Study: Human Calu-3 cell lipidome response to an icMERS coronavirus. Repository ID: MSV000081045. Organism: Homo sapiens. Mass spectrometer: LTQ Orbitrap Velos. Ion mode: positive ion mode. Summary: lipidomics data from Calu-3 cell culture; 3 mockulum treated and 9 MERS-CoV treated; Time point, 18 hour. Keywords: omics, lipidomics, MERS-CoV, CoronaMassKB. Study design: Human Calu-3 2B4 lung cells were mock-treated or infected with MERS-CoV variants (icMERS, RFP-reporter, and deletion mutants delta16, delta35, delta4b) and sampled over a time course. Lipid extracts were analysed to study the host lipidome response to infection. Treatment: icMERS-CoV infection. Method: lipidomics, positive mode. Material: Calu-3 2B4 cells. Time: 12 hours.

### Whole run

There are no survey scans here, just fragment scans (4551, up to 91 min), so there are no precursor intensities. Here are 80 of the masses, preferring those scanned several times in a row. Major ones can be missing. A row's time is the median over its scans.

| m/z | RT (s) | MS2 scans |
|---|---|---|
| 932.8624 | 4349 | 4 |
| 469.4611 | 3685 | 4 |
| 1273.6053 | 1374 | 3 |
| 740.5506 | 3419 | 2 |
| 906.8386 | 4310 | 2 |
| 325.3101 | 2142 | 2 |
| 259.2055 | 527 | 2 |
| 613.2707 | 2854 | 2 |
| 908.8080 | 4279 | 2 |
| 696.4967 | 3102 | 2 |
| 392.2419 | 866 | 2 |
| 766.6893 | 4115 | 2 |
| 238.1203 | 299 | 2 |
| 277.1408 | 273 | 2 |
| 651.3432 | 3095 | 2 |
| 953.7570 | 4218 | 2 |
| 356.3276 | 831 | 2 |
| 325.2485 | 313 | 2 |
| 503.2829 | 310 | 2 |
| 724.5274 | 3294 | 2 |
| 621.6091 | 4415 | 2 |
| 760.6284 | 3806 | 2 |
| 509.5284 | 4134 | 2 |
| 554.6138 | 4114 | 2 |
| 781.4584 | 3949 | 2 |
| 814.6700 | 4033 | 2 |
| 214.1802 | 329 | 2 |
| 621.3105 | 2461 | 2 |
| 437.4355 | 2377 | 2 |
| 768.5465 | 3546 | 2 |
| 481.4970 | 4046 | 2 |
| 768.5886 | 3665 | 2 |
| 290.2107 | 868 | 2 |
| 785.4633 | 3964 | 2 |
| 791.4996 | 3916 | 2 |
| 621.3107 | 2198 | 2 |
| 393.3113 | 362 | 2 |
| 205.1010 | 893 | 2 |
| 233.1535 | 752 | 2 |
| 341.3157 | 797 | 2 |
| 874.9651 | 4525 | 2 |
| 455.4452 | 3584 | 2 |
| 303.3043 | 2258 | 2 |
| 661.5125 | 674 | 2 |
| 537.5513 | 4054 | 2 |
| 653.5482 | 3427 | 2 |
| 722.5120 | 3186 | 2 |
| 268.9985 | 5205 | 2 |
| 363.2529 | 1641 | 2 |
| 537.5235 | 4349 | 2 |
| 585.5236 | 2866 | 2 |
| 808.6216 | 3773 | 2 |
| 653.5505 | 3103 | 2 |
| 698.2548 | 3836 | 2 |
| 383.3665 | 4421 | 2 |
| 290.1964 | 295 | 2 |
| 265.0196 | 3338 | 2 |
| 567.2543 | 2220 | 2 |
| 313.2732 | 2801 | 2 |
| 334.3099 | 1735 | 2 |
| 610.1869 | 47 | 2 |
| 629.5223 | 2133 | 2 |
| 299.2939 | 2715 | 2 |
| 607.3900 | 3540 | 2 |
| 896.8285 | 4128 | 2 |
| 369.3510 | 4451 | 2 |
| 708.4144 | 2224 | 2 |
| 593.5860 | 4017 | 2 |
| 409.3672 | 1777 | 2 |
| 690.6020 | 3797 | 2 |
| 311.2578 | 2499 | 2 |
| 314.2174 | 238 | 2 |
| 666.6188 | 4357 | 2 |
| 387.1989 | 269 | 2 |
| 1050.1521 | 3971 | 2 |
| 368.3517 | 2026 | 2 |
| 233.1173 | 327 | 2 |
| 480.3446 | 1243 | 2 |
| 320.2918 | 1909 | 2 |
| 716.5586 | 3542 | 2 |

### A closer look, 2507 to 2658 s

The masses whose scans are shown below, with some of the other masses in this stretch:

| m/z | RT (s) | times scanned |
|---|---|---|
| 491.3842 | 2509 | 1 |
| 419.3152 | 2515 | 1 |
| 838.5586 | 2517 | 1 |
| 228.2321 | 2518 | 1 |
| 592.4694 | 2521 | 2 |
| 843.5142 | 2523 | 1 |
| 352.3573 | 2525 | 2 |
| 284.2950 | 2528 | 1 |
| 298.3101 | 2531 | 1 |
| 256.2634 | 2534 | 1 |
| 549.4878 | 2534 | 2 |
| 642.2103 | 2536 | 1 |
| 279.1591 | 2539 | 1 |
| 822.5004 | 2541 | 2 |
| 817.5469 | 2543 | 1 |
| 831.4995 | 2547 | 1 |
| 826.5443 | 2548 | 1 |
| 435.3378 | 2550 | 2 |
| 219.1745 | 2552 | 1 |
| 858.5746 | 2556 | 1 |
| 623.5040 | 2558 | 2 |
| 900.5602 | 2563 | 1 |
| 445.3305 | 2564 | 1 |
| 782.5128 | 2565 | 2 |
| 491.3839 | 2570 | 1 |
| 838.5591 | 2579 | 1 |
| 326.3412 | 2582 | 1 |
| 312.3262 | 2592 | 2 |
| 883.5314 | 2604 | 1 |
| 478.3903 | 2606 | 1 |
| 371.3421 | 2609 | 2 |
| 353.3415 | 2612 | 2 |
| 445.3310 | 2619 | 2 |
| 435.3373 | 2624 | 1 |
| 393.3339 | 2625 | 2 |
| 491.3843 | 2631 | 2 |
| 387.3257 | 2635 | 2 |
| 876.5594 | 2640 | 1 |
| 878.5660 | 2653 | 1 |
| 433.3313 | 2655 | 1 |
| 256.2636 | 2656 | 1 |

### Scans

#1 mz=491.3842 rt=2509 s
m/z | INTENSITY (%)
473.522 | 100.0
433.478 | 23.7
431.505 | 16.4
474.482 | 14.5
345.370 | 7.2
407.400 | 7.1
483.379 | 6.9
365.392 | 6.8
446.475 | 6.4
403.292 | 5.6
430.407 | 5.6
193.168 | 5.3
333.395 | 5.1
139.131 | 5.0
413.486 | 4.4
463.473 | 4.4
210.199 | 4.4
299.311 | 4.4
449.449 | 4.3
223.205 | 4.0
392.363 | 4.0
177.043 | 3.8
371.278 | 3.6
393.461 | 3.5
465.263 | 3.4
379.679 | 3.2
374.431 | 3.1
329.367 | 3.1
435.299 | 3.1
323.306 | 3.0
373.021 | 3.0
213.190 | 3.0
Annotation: Best ion formula, uncertain: C29H51N2O4+. A better scan would help confirm this. Some main peaks are unassigned, so the spectrum may be mixed.

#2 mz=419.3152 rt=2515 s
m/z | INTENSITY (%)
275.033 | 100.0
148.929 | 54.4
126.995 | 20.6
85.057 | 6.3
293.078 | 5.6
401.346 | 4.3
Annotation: The ion is C26H43O4+. A better scan would help confirm this. Some main peaks are unassigned, so the spectrum may be mixed.

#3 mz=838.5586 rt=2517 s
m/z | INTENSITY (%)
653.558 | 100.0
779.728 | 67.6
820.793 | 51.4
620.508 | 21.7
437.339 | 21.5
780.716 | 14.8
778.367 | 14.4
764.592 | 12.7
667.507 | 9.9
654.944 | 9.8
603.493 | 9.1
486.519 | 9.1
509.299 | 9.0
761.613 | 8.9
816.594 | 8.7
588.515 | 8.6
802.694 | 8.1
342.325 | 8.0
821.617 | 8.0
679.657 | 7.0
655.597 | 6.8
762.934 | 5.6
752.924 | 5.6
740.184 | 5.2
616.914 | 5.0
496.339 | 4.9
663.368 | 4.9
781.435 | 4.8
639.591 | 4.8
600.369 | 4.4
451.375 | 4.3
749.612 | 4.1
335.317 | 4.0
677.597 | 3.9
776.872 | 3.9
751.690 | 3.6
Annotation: A weak lead: PS 40:5, C46H80NO10P, [M+H]+.

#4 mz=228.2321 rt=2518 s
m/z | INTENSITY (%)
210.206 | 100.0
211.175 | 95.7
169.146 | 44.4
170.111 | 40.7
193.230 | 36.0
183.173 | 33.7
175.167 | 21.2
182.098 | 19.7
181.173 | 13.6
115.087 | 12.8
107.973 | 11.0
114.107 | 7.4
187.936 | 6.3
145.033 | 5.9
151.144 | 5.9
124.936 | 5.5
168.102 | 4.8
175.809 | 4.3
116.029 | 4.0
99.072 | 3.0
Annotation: Mass differences fit C2H7N to 183.173.

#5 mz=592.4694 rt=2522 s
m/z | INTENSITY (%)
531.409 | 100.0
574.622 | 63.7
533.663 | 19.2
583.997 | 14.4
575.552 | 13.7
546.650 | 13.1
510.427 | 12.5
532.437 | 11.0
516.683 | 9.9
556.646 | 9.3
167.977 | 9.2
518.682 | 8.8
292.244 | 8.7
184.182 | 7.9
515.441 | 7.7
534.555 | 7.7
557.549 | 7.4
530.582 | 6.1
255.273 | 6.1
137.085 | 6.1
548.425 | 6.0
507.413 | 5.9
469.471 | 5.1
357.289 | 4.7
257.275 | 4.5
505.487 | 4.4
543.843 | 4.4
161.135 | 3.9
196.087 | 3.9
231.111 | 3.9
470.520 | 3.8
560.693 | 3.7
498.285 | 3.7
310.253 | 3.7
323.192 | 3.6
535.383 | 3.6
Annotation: The ion is C32H67NO6P+. A better scan would help confirm this.

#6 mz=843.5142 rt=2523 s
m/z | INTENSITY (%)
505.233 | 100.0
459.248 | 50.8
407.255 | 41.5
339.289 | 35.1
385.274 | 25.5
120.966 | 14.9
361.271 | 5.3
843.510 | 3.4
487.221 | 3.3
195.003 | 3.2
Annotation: Best ion formula, uncertain: C46H77NaO10P+.
Peak assignments:
339.289: C21H39O3+
361.271: C21H38NaO3+
385.274: C25H37O3+
459.248: C21H41NaO7P+
505.233: C25H39NaO7P+
843.510: precursor

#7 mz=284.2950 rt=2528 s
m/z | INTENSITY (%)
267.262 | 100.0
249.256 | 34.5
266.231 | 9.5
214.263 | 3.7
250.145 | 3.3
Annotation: Best ion formula, uncertain: C18H38NO+. Some main peaks are unassigned, so the spectrum may be mixed.

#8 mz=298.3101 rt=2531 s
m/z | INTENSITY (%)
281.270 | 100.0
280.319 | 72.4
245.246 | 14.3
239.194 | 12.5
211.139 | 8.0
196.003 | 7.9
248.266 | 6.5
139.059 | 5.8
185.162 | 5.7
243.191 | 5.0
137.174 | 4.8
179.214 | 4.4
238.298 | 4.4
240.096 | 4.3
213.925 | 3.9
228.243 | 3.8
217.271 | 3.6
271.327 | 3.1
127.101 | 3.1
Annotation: The ion is C19H40NO+.

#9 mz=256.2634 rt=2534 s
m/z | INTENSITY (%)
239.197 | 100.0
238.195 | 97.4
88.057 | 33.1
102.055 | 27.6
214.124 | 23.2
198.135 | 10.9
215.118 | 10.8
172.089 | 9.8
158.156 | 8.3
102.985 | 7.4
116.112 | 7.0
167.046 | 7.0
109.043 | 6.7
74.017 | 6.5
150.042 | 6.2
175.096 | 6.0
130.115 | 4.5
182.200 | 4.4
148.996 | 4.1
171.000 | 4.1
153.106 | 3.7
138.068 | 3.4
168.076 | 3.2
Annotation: Best ion formula, uncertain: C16H34NO+.

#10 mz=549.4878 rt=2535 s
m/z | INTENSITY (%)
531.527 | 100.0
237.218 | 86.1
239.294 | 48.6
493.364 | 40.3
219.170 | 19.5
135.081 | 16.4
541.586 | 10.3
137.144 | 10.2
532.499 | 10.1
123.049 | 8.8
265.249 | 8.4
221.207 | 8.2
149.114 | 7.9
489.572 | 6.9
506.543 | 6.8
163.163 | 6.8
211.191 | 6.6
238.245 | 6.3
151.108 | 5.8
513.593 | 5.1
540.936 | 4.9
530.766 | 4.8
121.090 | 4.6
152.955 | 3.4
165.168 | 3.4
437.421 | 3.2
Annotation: The ion is C35H65O4+. A better scan would help confirm this. Some main peaks are unassigned, so the spectrum may be mixed.

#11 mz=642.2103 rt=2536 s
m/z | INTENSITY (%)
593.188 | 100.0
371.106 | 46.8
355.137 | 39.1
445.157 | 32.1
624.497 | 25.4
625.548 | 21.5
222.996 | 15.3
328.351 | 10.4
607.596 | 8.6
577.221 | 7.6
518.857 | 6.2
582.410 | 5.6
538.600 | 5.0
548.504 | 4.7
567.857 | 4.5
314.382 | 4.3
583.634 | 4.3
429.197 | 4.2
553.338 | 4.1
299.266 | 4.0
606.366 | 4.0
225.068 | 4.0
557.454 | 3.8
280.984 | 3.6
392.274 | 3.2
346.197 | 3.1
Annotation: Reads as siloxane background ion. A better scan would help confirm this. Confidence 0.93.

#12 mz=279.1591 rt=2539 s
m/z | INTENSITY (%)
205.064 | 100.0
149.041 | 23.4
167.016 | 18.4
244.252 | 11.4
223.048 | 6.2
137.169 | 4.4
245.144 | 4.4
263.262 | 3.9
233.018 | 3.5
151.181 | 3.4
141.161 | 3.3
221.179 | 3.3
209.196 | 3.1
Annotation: Best ion formula, uncertain: C16H23O4+. A better scan would help confirm this. Some main peaks are unassigned, so the spectrum may be mixed.

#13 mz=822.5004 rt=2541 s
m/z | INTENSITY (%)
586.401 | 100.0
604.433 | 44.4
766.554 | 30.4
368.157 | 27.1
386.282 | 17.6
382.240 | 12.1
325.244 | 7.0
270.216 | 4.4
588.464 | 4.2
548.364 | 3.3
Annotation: C48H69N3NaO7+; most likely C48H69N3O7 as [M+Na]+. No structure assigned. A better scan would help confirm this. Confidence 0.83.
Peak assignments:
368.157: C18H23N3NaO4+
588.464: C36H62NO5+
Ranked candidates for C48H69N3O7 [M+Na]+:
CC(C)(C)c1cc(Cn2c(=O)n(Cc3cc(C(C)(C)C)c(O)c(C(C)(C)C)c3)c(=O)n(Cc3cc(C(C)(C)C)c(O)c(C(C)(C)CO)c3)c2=O)cc(C(C)(C)C)c1O (in silico), p=0.05
CC(C)(C)c1cc(Cn2c(=O)n(Cc3cc(C(C)(C)C)c(O)c(C(C)(C)C)c3)c(=O)n(C(O)c3cc(C(C)(C)C)c(O)c(C(C)(C)C)c3)c2=O)cc(C(C)(C)C)c1O (in silico), p=0.03
CC(C)(C)c1cc(Cn2c(=O)n(Cc3cc(C(C)(C)C)c(O)c(C(C)(C)C)c3)c(=O)n(Cc3cc(C(C)(C)C)c(O)c(C(C)(C)C)c3O)c2=O)cc(C(C)(C)C)c1O (in silico), p=0.03
other, p=0.89

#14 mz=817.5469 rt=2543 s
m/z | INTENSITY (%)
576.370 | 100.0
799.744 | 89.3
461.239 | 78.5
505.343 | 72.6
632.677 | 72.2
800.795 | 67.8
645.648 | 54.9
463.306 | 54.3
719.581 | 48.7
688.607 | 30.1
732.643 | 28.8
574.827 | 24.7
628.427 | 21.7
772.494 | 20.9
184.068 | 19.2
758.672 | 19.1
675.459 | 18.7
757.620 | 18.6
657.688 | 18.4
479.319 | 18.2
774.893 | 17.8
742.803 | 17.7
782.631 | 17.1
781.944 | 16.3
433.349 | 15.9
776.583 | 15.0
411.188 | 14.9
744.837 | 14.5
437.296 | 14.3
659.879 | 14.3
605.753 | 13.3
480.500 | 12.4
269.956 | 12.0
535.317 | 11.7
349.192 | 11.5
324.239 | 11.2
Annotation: Elutes with scan 13, and the two masses fit one molecule, C48H69N3O7, as [M+Na]+ there and [M+NH4]+ here. So this ion is probably C48H73N4O7+.

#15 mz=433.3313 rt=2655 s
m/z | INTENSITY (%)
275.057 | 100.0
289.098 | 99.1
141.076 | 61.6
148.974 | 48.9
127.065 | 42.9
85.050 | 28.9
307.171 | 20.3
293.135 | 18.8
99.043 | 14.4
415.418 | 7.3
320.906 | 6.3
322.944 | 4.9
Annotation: Best ion formula, uncertain: C27H45O4+. A better scan would help confirm this. Some main peaks are unassigned, so the spectrum may be mixed.

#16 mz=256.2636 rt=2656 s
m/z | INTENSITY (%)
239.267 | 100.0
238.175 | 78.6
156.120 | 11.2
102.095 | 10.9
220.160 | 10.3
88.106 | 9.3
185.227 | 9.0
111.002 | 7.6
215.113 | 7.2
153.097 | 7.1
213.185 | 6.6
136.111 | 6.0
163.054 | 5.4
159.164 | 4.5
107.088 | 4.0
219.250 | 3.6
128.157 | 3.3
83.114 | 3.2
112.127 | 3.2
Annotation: Best ion formula, uncertain: C16H34NO+. A better scan would help confirm this. Some main peaks are unassigned, so the spectrum may be mixed.

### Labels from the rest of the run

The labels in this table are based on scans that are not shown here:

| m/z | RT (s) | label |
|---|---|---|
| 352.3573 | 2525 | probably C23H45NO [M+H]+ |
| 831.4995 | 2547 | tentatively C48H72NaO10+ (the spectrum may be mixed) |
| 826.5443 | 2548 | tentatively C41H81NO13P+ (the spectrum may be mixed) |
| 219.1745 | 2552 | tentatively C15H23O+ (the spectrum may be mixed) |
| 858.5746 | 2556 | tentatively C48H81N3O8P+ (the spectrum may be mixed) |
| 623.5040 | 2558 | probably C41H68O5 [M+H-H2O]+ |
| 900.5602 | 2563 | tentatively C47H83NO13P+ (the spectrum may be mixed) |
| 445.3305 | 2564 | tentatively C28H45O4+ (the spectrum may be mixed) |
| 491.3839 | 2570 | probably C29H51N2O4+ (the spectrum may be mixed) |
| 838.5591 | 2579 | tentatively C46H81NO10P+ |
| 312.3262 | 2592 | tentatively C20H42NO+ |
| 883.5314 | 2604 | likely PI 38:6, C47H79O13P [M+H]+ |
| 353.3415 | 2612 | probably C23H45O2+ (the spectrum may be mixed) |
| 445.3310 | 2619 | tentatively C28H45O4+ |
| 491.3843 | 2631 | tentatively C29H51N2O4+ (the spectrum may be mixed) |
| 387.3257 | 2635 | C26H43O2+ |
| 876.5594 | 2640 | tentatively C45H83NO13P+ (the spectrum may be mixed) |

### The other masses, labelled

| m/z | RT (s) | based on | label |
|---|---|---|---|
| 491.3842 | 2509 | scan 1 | tentatively C29H51N2O4+ (the spectrum may be mixed) |
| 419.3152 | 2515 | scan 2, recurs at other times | probably C26H43O4+ (the spectrum may be mixed) (perhaps background, or a peak's tail) |
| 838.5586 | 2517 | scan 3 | tentatively PS 40:5, C46H80NO10P [M+H]+ |
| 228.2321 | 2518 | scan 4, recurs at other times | no label (perhaps background, or a peak's tail) |
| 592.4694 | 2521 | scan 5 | probably C32H67NO6P+ |
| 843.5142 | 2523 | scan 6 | tentatively C46H77NaO10P+ |
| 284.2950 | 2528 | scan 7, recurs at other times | tentatively C18H38NO+ (the spectrum may be mixed) (perhaps background, or a peak's tail) |
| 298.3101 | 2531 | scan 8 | probably C19H40NO+ |
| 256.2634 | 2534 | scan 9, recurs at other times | tentatively C16H34NO+ (perhaps background, or a peak's tail) |
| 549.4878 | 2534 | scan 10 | probably C35H65O4+ (the spectrum may be mixed) |
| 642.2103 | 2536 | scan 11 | probably a siloxane background ion |
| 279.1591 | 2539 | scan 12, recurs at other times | tentatively C16H23O4+ (the spectrum may be mixed) (perhaps background, or a peak's tail) |
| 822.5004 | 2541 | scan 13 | probably C48H69N3O7 [M+Na]+ |
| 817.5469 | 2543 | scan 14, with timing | probably [M+NH4]+ of the molecule that gives 822.5004 (C48H69N3O7) |
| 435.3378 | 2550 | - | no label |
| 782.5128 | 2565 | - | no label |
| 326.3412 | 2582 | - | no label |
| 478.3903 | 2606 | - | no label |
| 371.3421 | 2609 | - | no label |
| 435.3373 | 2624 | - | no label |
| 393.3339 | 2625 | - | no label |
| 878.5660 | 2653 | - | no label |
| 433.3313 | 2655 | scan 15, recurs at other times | tentatively C27H45O4+ (the spectrum may be mixed) (perhaps background, or a peak's tail) |
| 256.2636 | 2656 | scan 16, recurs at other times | tentatively C16H34NO+ (the spectrum may be mixed) (perhaps background, or a peak's tail) |

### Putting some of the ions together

- At 2541 s, 2 masses probably come from one molecule, C48H69N3O7: 822.5004 [M+Na]+ and 817.5469 [M+NH4]+.